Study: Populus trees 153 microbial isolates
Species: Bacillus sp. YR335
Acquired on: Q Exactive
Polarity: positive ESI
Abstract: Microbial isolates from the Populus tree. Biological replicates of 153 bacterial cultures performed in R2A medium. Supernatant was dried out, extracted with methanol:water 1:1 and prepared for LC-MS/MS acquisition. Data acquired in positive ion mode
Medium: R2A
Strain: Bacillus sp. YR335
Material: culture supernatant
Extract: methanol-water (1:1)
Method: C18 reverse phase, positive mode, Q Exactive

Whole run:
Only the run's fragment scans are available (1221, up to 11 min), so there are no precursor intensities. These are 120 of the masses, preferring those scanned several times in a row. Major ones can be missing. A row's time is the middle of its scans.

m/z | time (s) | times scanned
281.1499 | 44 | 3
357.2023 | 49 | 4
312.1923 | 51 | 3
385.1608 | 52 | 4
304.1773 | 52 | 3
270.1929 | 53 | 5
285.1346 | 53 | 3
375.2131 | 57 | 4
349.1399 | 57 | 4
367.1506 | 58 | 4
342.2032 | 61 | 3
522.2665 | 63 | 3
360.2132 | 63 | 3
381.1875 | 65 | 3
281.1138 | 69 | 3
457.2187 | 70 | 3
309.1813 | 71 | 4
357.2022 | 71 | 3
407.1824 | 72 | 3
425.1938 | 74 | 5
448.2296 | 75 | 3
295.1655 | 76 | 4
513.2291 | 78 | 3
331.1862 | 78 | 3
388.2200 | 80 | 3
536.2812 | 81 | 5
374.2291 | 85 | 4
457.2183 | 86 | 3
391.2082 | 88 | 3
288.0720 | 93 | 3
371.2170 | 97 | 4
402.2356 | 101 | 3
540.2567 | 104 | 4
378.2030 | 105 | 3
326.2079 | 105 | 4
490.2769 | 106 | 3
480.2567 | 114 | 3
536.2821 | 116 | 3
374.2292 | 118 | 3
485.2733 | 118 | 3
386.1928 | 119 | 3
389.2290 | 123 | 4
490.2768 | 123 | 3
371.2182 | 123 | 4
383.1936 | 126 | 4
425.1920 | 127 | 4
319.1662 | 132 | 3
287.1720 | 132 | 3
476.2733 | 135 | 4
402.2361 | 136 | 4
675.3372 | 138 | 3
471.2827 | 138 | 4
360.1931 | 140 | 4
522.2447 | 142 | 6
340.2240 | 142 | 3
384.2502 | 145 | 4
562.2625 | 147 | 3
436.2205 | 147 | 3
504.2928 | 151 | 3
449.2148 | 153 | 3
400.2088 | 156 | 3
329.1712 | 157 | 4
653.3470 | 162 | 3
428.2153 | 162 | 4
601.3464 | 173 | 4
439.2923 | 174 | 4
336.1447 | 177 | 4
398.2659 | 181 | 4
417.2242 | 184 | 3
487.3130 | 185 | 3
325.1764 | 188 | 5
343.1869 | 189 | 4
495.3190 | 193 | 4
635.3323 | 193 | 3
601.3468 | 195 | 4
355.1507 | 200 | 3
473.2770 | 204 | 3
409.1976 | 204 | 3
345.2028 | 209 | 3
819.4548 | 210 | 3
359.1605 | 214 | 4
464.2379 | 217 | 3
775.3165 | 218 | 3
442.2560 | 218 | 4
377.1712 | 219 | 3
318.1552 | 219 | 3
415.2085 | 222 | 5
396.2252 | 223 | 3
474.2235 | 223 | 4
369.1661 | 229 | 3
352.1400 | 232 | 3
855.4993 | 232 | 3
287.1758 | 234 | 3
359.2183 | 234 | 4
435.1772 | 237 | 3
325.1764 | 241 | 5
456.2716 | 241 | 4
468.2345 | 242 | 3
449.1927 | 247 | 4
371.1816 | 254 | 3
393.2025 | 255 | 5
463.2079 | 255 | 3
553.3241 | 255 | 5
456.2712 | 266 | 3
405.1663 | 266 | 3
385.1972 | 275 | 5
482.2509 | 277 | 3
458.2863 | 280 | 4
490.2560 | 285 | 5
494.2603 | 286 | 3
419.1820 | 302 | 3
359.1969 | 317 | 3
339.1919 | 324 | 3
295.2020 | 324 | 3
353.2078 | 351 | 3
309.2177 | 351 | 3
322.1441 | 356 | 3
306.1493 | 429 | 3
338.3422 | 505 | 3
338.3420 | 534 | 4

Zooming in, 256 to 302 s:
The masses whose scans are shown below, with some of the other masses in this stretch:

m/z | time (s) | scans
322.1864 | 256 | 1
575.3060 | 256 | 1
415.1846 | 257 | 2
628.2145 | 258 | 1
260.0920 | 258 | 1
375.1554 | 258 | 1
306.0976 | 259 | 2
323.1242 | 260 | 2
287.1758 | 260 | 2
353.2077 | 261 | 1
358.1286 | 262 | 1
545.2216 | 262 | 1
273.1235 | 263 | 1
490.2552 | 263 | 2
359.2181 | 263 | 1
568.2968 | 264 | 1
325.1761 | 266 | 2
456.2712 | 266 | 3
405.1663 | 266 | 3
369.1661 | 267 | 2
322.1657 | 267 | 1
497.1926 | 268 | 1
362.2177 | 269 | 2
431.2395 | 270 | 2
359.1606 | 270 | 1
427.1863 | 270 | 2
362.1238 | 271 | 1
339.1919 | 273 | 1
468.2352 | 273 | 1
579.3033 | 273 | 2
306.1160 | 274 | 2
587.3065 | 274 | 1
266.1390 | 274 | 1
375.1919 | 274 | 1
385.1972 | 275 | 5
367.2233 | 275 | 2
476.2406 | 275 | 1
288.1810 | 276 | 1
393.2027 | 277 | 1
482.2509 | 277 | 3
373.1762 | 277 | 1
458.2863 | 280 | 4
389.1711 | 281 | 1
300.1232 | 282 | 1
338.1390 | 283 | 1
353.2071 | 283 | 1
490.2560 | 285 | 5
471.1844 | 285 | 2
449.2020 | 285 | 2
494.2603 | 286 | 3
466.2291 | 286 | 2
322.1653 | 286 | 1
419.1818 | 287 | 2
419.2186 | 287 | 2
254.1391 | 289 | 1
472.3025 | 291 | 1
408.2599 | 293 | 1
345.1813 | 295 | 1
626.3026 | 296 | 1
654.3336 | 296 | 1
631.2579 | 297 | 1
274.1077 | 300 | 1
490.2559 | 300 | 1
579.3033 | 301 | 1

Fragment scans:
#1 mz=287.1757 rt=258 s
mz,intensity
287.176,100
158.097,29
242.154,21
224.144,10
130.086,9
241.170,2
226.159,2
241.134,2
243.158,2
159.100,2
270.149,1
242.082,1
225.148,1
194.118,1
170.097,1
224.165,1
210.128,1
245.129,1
The ion is C17H23N2O2+. Confidence 0.99. Class: Carboxylic acids and derivatives.
Assigned peaks:
- 287.176 C17H23N2O2+ (precursor)
- 270.149 C17H20NO2+ loss of NH3
- 242.154 C16H20NO+ loss of CH3NO
- 241.170 C16H21N2+ loss of CH2O2
- 241.134 C15H17N2O+ loss of C2H6O
- 226.159 C16H20N+ loss of CH3NO2
- 224.144 C16H18N+ loss of CH5NO2
- 158.097 C11H12N+
- 130.086 C6H12NO2+

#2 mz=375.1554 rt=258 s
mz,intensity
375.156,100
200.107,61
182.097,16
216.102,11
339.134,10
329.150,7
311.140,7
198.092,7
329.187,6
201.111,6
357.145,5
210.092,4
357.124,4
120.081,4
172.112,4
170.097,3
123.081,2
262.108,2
C19H23N2O6+; most likely C19H22N2O6 as [M+H]+. No structure assigned. Confidence 0.85.
Assigned peaks:
- 375.156 C19H23N2O6+ (precursor)
- 357.145 C19H21N2O5+ loss of H2O
- 339.134 C19H19N2O4+ loss of 2 H2O
- 329.150 C18H21N2O4+ loss of CH2O2
- 311.140 C18H19N2O3+ loss of CH2O2 + H2O
- 216.102 C13H14NO2+
- 210.092 C14H12NO+
- 200.107 C13H14NO+
- 198.092 C13H12NO+
- 182.097 C13H12N+
- 172.112 C12H14N+
- 170.097 C12H12N+

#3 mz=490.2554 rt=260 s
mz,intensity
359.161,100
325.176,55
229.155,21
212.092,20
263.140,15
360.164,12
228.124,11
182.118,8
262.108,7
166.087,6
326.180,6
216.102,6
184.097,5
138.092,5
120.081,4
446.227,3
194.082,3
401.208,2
C25H36N3O7+; most likely C25H35N3O7 as [M+H]+. No structure assigned. Confidence 0.89.
Assigned peaks:
- 359.161 C19H23N2O5+
- 325.176 C16H25N2O5+
- 263.140 C14H19N2O3+
- 262.108 C14H16NO4+
- 229.155 C11H21N2O3+
- 228.124 C11H18NO4+
- 216.102 C13H14NO2+
- 212.092 C10H14NO4+
- 184.097 C9H14NO3+
- 182.118 C10H16NO2+
- 166.087 C9H12NO2+
- 138.092 C8H12NO+

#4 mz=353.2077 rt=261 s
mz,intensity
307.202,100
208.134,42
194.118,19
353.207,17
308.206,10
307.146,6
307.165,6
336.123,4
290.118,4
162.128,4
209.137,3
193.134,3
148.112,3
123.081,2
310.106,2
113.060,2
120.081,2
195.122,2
C18H29N2O5+; most likely C18H28N2O5 as [M+H]+. No structure assigned. Confidence 0.96. Class: Carboxylic acids and derivatives.
Assigned peaks:
- 353.207 C18H29N2O5+ (precursor)
- 307.202 C17H27N2O3+ loss of CH2O2
- 307.165 C16H23N2O4+ loss of C2H6O
- 208.134 C12H18NO2+
- 194.118 C11H16NO2+

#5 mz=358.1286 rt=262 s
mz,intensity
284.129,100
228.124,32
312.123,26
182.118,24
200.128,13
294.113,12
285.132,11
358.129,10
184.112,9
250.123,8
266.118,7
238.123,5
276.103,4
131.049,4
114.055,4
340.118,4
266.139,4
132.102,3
Elutes with scan 2, and together they fit one molecule, C19H22N2O6, as [M+H]+ there and [M+H-NH3]+ here. That would make the ion C19H20NO6+.
Assigned peaks:
- 358.129 C19H20NO6+ (precursor)
- 312.123 C18H18NO4+ loss of CH2O2
- 294.113 C18H16NO3+ loss of CH2O2 + H2O
- 284.129 C17H18NO3+ loss of C2H2O3
- 276.103 C18H14NO2+
- 266.118 C17H16NO2+ loss of C2H4O4
- 250.123 C17H16NO+
- 238.123 C16H16NO+
- 184.112 C13H14N+
- 131.049 C9H7O+

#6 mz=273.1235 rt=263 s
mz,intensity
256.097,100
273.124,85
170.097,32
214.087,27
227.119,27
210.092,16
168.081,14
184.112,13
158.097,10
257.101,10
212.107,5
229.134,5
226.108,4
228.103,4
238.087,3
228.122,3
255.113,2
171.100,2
C15H17N2O3+; most likely C15H16N2O3 as [M+H]+. No structure assigned. Confidence 0.98.
Assigned peaks:
- 273.124 C15H17N2O3+ (precursor)
- 256.097 C15H14NO3+ loss of NH3
- 229.134 C14H17N2O+ loss of CO2
- 227.119 C14H15N2O+ loss of CH2O2
- 214.087 C13H12NO2+ loss of C2H5NO
- 212.107 C14H14NO+ loss of CH3NO2
- 210.092 C14H12NO+ loss of CH5NO2
- 184.112 C13H14N+ loss of C2H3NO3
- 170.097 C12H12N+
- 168.081 C12H10N+
- 158.097 C11H12N+

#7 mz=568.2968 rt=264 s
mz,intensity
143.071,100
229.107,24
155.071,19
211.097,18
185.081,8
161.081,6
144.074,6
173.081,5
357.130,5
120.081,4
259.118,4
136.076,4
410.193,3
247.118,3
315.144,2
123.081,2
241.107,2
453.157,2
C25H46NO13+; most likely C25H42O13 as [M+NH4]+. No structure assigned. Confidence 0.92.
Assigned peaks:
- 229.107 C11H17O5+
- 211.097 C11H15O4+
- 185.081 C9H13O4+
- 173.081 C8H13O4+
- 161.081 C7H13O4+
- 155.071 C8H11O3+
- 143.071 C7H11O3+

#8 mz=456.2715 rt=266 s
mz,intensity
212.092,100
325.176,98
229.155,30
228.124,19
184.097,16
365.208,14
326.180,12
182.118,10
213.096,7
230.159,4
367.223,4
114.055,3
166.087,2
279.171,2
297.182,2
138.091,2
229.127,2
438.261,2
C22H38N3O7+; most likely C22H37N3O7 as [M+H]+. No structure assigned. Confidence 0.89. Class: Carboxylic acids and derivatives.
Assigned peaks:
- 365.208 C19H29N2O5+ loss of C3H9NO2
- 325.176 C16H25N2O5+
- 229.155 C11H21N2O3+
- 228.124 C11H18NO4+
- 212.092 C10H14NO4+
- 184.097 C9H14NO3+
- 182.118 C10H16NO2+

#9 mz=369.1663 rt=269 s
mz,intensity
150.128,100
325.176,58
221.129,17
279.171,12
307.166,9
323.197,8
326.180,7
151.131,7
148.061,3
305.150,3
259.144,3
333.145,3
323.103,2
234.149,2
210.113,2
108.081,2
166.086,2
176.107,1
Losses from the precursor: CO2 to 325.176. Low-mass fragments fit 150.128 C10H16N+. Formula candidates: C17H25N2O7+ 0.15.

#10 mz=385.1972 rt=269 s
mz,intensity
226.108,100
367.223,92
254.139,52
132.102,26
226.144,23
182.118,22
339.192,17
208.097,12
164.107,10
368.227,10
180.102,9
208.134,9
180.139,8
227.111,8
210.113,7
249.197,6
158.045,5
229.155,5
C18H29N2O7+; most likely C18H28N2O7 as [M+H]+. No structure assigned. Confidence 0.84. Class: Carboxylic acids and derivatives.
Assigned peaks:
- 339.192 C17H27N2O5+ loss of CH2O2
- 254.139 C13H20NO4+
- 249.197 C15H25N2O+
- 229.155 C11H21N2O3+
- 226.144 C12H20NO3+
- 226.108 C11H16NO4+
- 210.113 C11H16NO3+
- 208.134 C12H18NO2+
- 208.097 C11H14NO3+
- 182.118 C10H16NO2+
- 180.139 C11H18NO+
- 180.102 C10H14NO2+
- 164.107 C10H14NO+
- 158.045 C6H8NO4+
- 132.102 C6H14NO2+

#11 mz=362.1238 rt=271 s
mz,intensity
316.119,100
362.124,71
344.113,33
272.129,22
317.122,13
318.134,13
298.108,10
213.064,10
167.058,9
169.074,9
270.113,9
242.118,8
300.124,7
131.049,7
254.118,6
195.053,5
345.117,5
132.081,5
C18H20NO7+; most likely C18H19NO7 as [M+H]+. No structure assigned. Confidence 0.98.
Assigned peaks:
- 362.124 C18H20NO7+ (precursor)
- 344.113 C18H18NO6+ loss of H2O
- 318.134 C17H20NO5+ loss of CO2
- 316.119 C17H18NO5+ loss of CH2O2
- 300.124 C17H18NO4+ loss of CH2O3
- 298.108 C17H16NO4+ loss of CH2O2 + H2O
- 272.129 C16H18NO3+ loss of C2H2O4
- 270.113 C16H16NO3+ loss of C2H4O4
- 254.118 C16H16NO2+
- 242.118 C15H16NO2+
- 213.064 C9H11NO5+•
- 132.081 C9H10N+
- 131.049 C9H7O+

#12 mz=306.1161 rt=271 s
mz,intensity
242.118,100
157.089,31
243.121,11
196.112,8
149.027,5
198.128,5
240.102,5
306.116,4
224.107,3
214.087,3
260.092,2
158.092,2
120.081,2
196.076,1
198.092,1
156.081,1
Level 4: C16H19NO3S | [M+H]+.
Assigned peaks:
- 306.116 C16H20NO3S+ (precursor)
- 242.118 C15H16NO2+ loss of CH4OS
- 240.102 C15H14NO2+
- 198.128 C14H16N+
- 196.112 C14H14N+
- 157.089 C11H11N+•
- 149.027 C5H9O3S+

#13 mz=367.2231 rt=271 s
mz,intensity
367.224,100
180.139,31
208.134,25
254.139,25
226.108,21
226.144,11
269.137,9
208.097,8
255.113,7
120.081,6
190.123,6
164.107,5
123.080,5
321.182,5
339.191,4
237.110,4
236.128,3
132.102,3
Best ion formula, uncertain: C19H31N2O5+. Confidence 0.81.
Assigned peaks:
- 367.224 C19H31N2O5+ (precursor)
- 339.191 C17H27N2O5+ loss of C2H4
- 321.182 C17H25N2O4+ loss of C2H6O
- 254.139 C13H20NO4+
- 236.128 C13H18NO3+
- 226.144 C12H20NO3+
- 226.108 C11H16NO4+
- 208.134 C12H18NO2+
- 208.097 C11H14NO3+
- 190.123 C12H16NO+
- 180.139 C11H18NO+
- 164.107 C10H14NO+
- 132.102 C6H14NO2+
- 123.080 C8H11O+

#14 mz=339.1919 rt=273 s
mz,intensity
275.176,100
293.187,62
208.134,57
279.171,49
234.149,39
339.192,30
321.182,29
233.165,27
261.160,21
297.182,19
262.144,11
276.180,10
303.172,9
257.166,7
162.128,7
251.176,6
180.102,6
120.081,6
The ion is C17H27N2O5+. Confidence 1.00. Class: Carboxylic acids and derivatives.
Assigned peaks:
- 339.192 C17H27N2O5+ (precursor)
- 321.182 C17H25N2O4+ loss of H2O
- 303.172 C17H23N2O3+ loss of 2 H2O
- 297.182 C15H25N2O4+ loss of C2H2O
- 293.187 C16H25N2O3+ loss of CH2O2
- 279.171 C15H23N2O3+ loss of C2H4O2
- 275.176 C16H23N2O2+ loss of CH2O2 + H2O
- 262.144 C15H20NO3+ loss of C2H7NO2
- 261.160 C15H21N2O2+ loss of C2H6O3
- 257.166 C16H21N2O+
- 251.176 C14H23N2O2+ loss of C3H4O3
- 234.149 C14H20NO2+
- 233.165 C14H21N2O+
- 208.134 C12H18NO2+
- 180.102 C10H14NO2+
- 162.128 C11H16N+

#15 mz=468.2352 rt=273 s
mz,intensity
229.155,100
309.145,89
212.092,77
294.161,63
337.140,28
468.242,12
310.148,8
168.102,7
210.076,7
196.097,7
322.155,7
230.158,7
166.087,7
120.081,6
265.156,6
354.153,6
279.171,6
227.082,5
Low-mass fragments fit 166.087 C9H12NO2+.

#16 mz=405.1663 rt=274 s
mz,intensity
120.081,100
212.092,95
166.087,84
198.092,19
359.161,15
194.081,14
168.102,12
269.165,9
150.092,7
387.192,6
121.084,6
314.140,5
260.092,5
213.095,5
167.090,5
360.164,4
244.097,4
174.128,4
C20H25N2O7+; most likely C20H24N2O7 as [M+H]+. No structure assigned. Confidence 0.87. Class: Carboxylic acids and derivatives.
Assigned peaks:
- 359.161 C19H23N2O5+ loss of CH2O2
- 314.140 C18H20NO4+ loss of C2H5NO3
- 269.165 C17H21N2O+
- 260.092 C14H14NO4+
- 244.097 C14H14NO3+
- 212.092 C10H14NO4+
- 198.092 C13H12NO+
- 194.081 C10H12NO3+
- 174.128 C12H16N+
- 168.102 C9H14NO2+
- 166.087 C9H12NO2+
- 150.092 C9H12NO+

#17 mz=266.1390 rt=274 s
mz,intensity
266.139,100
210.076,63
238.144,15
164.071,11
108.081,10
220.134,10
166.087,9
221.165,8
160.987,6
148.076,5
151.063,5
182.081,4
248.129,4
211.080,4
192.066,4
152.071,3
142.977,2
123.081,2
The ion is C14H20NO4+. Confidence 0.99.
Assigned peaks:
- 266.139 C14H20NO4+ (precursor)
- 248.129 C14H18NO3+ loss of H2O
- 238.144 C13H20NO3+ loss of CO
- 220.134 C13H18NO2+ loss of CH2O2
- 210.076 C10H12NO4+ loss of C4H8
- 192.066 C10H10NO3+ loss of C4H10O
- 182.081 C9H12NO3+ loss of C5H8O
- 166.087 C9H12NO2+
- 164.071 C9H10NO2+
- 152.071 C8H10NO2+
- 148.076 C9H10NO+
- 108.081 C7H10N+

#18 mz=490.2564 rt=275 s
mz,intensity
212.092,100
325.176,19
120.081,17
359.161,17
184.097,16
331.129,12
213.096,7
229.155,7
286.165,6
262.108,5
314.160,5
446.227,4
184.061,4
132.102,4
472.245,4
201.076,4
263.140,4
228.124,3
C25H36N3O7+; most likely C25H35N3O7 as [M+H]+. No structure assigned. Confidence 0.88.
Assigned peaks:
- 472.245 C25H34N3O6+ loss of H2O
- 359.161 C19H23N2O5+
- 331.129 C17H19N2O5+
- 325.176 C16H25N2O5+
- 314.160 C15H24NO6+
- 286.165 C14H24NO5+
- 262.108 C14H16NO4+
- 229.155 C11H21N2O3+
- 212.092 C10H14NO4+
- 184.097 C9H14NO3+
- 184.061 C8H10NO4+
- 132.102 C6H14NO2+

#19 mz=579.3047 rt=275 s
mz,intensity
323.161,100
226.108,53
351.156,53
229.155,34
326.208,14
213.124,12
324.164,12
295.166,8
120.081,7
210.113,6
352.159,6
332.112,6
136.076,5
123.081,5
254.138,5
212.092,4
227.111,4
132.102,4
C28H43N4O9+; most likely C28H42N4O9 as [M+H]+. No structure assigned. Confidence 0.76.
Assigned peaks:
- 351.156 C17H23N2O6+
- 332.112 C17H18NO6+
- 326.208 C16H28N3O4+
- 323.161 C16H23N2O5+
- 295.166 C15H23N2O4+
- 254.138 C13H20NO4+
- 229.155 C11H21N2O3+
- 226.108 C11H16NO4+
- 213.124 C10H17N2O3+
- 212.092 C10H14NO4+
- 210.113 C11H16NO3+
- 136.076 C8H10NO+
- 123.081 C8H11O+

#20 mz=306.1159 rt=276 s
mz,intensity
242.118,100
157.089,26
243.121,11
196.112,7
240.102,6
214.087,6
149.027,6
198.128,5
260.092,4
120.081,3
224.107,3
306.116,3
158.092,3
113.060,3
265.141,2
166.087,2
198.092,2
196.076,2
Formula candidates: C16H20NO3S+ 0.77. Top candidate: [M+H]+ of C16H19NO3S. Assuming C16H20NO3S+: fragments: 242.118 C15H16NO2+, 240.102 C15H14NO2+, 214.087 C13H12NO2+, 198.128 C14H16N+, 196.112 C14H14N+, 149.027 C5H9O3S+.

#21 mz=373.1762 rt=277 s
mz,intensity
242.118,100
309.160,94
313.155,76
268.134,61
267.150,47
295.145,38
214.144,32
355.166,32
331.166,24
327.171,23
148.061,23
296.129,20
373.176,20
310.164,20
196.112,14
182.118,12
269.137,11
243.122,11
The ion is C20H25N2O5+. Confidence 1.00. Class: Carboxylic acids and derivatives. Possibly formed in the source.
Assigned peaks:
- 373.176 C20H25N2O5+ (precursor)
- 355.166 C20H23N2O4+ loss of H2O
- 331.166 C18H23N2O4+ loss of C2H2O
- 327.171 C19H23N2O3+ loss of CH2O2
- 313.155 C18H21N2O3+ loss of C2H4O2
- 309.160 C19H21N2O2+ loss of CH2O2 + H2O
- 296.129 C18H18NO3+ loss of C2H7NO2
- 295.145 C18H19N2O2+ loss of C2H6O3
- 268.134 C17H18NO2+
- 267.150 C17H19N2O+
- 242.118 C15H16NO2+
- 214.144 C11H20NO3+
- 196.112 C14H14N+
- 182.118 C10H16NO2+
- 148.061 C5H10NO4+

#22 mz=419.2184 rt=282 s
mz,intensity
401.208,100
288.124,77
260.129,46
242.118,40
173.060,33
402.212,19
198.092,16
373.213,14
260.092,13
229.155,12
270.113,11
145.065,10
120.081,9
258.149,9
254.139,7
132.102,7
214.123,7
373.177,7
C22H31N2O6+; most likely C22H30N2O6 as [M+H]+. No structure assigned. Confidence 0.93.
Assigned peaks:
- 401.208 C22H29N2O5+ loss of H2O
- 373.213 C21H29N2O4+ loss of CH2O2
- 373.177 C20H25N2O5+ loss of C2H6O
- 288.124 C16H18NO4+
- 270.113 C16H16NO3+
- 260.129 C15H18NO3+
- 260.092 C14H14NO4+
- 258.149 C16H20NO2+
- 254.139 C13H20NO4+
- 242.118 C15H16NO2+
- 229.155 C11H21N2O3+
- 214.123 C14H16NO+
- 198.092 C13H12NO+
- 173.060 C11H9O2+
- 145.065 C10H9O+
- 132.102 C6H14NO2+

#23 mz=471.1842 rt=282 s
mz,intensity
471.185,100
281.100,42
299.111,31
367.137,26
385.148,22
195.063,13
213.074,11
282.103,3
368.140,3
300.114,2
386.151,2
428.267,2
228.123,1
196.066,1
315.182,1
[M+Na]+ of C20H32O11, probably CC(O)CC(=O)OC(C)CC(=O)OC(C)CC(=O)OC(C)CC(=O)OC(C)CC(=O)O. Confidence 0.78. Class: Carboxylic acids and derivatives.
Assigned peaks:
- 471.185 C20H32NaO11+ (precursor)
- 385.148 C16H26NaO9+ loss of C4H6O2
- 367.137 C16H24NaO8+
- 299.111 C12H20NaO7+
- 281.100 C12H18NaO6+
- 213.074 C8H14NaO5+
- 195.063 C8H12NaO4+
Chance of each structure for C20H32O11 [M+Na]+:
- CC(O)CC(=O)OC(C)CC(=O)OC(C)CC(=O)OC(C)CC(=O)OC(C)CC(=O)O: 0.78
- other: 0.22

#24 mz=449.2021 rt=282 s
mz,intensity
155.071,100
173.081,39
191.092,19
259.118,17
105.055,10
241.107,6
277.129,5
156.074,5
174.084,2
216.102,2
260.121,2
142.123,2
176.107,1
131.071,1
Appears at about the same time as scan 23, and together they fit one molecule, C20H32O11, as [M+Na]+ there and [M+H]+ here. The ion is then C20H33O11+.
Assigned peaks:
- 277.129 C12H21O7+
- 259.118 C12H19O6+
- 241.107 C12H17O5+
- 191.092 C8H15O5+
- 173.081 C8H13O4+
- 155.071 C8H11O3+
- 105.055 C4H9O3+
Chance of each structure for C20H32O11 [M+H]+:
- CC(O)CC(=O)OC(C)CC(=O)OC(C)CC(=O)OC(C)CC(=O)OC(C)CC(=O)O: 0.46
- other: 0.54

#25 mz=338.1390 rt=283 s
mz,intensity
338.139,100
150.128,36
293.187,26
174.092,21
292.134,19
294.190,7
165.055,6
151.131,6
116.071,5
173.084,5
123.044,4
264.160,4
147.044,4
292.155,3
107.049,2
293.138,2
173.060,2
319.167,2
Best ion formula, uncertain: C20H20NO4+.

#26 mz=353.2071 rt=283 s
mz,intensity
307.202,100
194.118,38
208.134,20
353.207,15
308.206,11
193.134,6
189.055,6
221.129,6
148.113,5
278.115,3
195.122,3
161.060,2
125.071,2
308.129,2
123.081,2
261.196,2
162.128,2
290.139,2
C18H29N2O5+; most likely C18H28N2O5 as [M+H]+. No structure assigned. Confidence 0.95. Class: Carboxylic acids and derivatives.
Assigned peaks:
- 353.207 C18H29N2O5+ (precursor)
- 307.202 C17H27N2O3+ loss of CH2O2
- 221.129 C12H17N2O2+
- 208.134 C12H18NO2+
- 194.118 C11H16NO2+
- 193.134 C11H17N2O+
- 189.055 C11H9O3+
- 148.113 C10H14N+

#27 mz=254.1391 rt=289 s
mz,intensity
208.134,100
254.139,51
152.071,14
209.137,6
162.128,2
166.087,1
C13H20NO4+; most likely C13H19NO4 as [M+H]+. No structure assigned. Confidence 0.99. Class: Carboxylic acids and derivatives.
Assigned peaks:
- 254.139 C13H20NO4+ (precursor)
- 208.134 C12H18NO2+ loss of CH2O2
- 152.071 C8H10NO2+

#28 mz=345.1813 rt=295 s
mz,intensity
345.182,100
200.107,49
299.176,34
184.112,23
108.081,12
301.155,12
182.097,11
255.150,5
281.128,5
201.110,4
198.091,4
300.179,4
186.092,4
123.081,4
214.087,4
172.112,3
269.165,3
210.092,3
C19H25N2O4+; most likely C19H24N2O4 as [M+H]+. No structure assigned. Confidence 0.86. Class: Carboxylic acids and derivatives.
Assigned peaks:
- 345.182 C19H25N2O4+ (precursor)
- 301.155 C17H21N2O3+ loss of C2H4O
- 299.176 C18H23N2O2+ loss of CH2O2
- 281.128 C17H17N2O2+
- 269.165 C17H21N2O+ loss of C2H4O3
- 255.150 C16H19N2O+ loss of C3H6O3
- 214.087 C13H12NO2+
- 210.092 C14H12NO+
- 200.107 C13H14NO+
- 198.091 C13H12NO+
- 186.092 C12H12NO+
- 184.112 C13H14N+
- 182.097 C13H12N+
- 172.112 C12H14N+
- 123.081 C8H11O+
- 108.081 C7H10N+

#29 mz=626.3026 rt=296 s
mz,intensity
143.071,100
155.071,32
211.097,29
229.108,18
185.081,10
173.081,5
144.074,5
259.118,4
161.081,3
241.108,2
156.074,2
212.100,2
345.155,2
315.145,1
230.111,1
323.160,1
C27H48NO15+; most likely C27H44O15 as [M+NH4]+. No structure assigned. Confidence 0.96.
Assigned peaks:
- 259.118 C12H19O6+
- 229.108 C11H17O5+
- 211.097 C11H15O4+
- 185.081 C9H13O4+
- 173.081 C8H13O4+
- 155.071 C8H11O3+
- 143.071 C7H11O3+

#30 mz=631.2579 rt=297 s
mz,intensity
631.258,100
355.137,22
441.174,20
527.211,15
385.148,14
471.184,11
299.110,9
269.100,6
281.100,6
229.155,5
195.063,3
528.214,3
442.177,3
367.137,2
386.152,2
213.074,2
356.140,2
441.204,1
Appears at about the same time as scan 29, and together they fit one molecule, C27H44O15, as [M+NH4]+ there and [M+Na]+ here. That would make the ion C27H44NaO15+.
Assigned peaks:
- 631.258 C27H44NaO15+ (precursor)
- 471.184 C20H32NaO11+
- 441.174 C19H30NaO10+
- 385.148 C16H26NaO9+
- 367.137 C16H24NaO8+
- 355.137 C15H24NaO8+
- 299.110 C12H20NaO7+
- 281.100 C12H18NaO6+
- 269.100 C11H18NaO6+
- 213.074 C8H14NaO5+
- 195.063 C8H12NaO4+
Chance of each structure for C27H44O15 [M+Na]+:
- CC(O)CC(=O)OC(C)CC(=O)OC(C)CC(=O)OC(C)CC(=O)OC(C)CC(=O)OC(C)CC(=O)OCC(O)CO (in silico): 0.16
- CC(O)CC(=O)OC(C)CC(=O)OC(C)CC(=O)OCC(O)COC(=O)CC(C)OC(=O)CC(C)OC(=O)CC(C)O: 0.04
- other: 0.80

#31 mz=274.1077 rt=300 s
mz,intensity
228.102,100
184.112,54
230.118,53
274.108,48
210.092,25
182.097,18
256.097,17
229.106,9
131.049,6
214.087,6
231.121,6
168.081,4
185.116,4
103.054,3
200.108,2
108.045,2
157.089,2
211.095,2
C15H16NO4+; most likely C15H15NO4 as [M+H]+. No structure assigned. Confidence 0.98. Class: Phenylpropanoic acids.
Assigned peaks:
- 274.108 C15H16NO4+ (precursor)
- 256.097 C15H14NO3+ loss of H2O
- 230.118 C14H16NO2+ loss of CO2
- 228.102 C14H14NO2+ loss of CH2O2
- 214.087 C13H12NO2+ loss of C2H4O2
- 210.092 C14H12NO+ loss of CH2O2 + H2O
- 184.112 C13H14N+ loss of C2H2O4
- 182.097 C13H12N+ loss of C2H4O4
- 168.081 C12H10N+
- 131.049 C9H7O+
Chance of each structure for C15H15NO4 [M+H]+:
- Cc1ccc(C(=O)O)n1C(Cc1ccccc1)C(=O)O (in silico): 0.09
- 3,4-dimethyl-4-phenyl-1H-pyridine-2,6-dicarboxylic acid, CC1=C(C(=O)O)NC(C(=O)O)=CC1(C)c1ccccc1: 0.03
- CC1=C(C(=O)O)C(c2ccccc2)C(C)C(C(=O)O)=N1: 0.03
- other: 0.85

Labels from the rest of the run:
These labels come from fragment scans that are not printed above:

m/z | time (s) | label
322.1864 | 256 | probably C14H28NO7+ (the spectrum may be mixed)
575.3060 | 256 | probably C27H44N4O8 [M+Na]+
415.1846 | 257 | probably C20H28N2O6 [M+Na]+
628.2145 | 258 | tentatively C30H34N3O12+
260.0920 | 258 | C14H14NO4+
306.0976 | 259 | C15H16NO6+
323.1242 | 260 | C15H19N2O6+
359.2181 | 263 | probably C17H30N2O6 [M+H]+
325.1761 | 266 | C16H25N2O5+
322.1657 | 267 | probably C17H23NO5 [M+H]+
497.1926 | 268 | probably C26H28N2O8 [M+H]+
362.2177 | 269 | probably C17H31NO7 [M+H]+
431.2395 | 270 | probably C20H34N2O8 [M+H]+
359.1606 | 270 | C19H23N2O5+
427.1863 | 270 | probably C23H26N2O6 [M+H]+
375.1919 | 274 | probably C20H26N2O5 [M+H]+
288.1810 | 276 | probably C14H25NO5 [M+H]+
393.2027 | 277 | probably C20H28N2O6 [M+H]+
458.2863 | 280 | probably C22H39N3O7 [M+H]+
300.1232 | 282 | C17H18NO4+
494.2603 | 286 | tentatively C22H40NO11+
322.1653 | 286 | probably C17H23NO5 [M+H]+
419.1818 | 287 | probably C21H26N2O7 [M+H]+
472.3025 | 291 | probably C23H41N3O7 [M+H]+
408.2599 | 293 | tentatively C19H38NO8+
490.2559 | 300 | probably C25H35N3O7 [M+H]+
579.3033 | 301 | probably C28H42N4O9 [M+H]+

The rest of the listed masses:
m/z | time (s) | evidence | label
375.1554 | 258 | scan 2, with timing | probably [M+NH4]+ of the molecule that gives 358.1286 (C19H19NO6)
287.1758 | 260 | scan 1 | C17H23N2O2+
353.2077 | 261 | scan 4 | probably C18H28N2O5 [M+H]+
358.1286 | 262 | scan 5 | probably C19H19NO6 [M+H]+
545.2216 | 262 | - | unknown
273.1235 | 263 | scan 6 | probably C15H16N2O3 [M+H]+
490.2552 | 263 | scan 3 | probably C25H35N3O7 [M+H]+
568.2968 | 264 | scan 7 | probably C25H42O13 [M+NH4]+
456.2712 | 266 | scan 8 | probably C22H37N3O7 [M+H]+
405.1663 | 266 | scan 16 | probably C20H24N2O7 [M+H]+
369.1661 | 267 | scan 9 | unknown
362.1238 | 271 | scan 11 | probably C18H19NO7 [M+H]+
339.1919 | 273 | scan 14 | C17H27N2O5+
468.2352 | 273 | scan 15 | unknown
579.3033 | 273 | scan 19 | probably C28H42N4O9 [M+H]+
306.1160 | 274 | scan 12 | probably C16H19NO3S [M+H]+
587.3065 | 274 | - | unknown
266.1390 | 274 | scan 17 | C14H20NO4+
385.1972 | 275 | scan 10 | probably C18H28N2O7 [M+H]+
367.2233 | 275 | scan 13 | tentatively C19H31N2O5+
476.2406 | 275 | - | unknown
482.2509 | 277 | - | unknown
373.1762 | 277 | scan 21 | C20H25N2O5+
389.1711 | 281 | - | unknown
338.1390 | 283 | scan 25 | tentatively C20H20NO4+
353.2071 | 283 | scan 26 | probably C18H28N2O5 [M+H]+
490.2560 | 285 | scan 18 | probably C25H35N3O7 [M+H]+
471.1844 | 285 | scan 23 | likely CC(O)CC(=O)OC(C)CC(=O)OC(C)CC(=O)OC(C)CC(=O)OC(C)CC(=O)O, C20H32O11 [M+Na]+
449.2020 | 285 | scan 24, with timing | probably [M+H]+ of the molecule that gives 471.1844 (C20H32O11)
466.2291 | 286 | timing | probably [M+NH4]+ of the molecule that gives 471.1844 (C20H32O11)
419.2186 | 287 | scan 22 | probably C22H30N2O6 [M+H]+
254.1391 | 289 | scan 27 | probably C13H19NO4 [M+H]+
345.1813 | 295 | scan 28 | probably C19H24N2O4 [M+H]+
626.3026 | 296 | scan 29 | probably C27H44O15 [M+NH4]+
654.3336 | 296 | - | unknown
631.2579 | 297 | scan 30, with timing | probably [M+Na]+ of the molecule that gives 626.3026 (C27H44O15)
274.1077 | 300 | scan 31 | probably C15H15NO4 [M+H]+

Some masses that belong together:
- At 262 s, 2 masses probably come from one molecule, C19H19NO6: 358.1286 [M+H]+ and 375.1554 [M+NH4]+.
- At 285 s, 3 masses probably come from one molecule, likely CC(O)CC(=O)OC(C)CC(=O)OC(C)CC(=O)OC(C)CC(=O)OC(C)CC(=O)O (C20H32O11): 471.1844 [M+Na]+, 449.2020 [M+H]+ and 466.2291 [M+NH4]+.
- At 296 s, 2 masses probably come from one molecule, C27H44O15: 626.3026 [M+NH4]+ and 631.2579 [M+Na]+.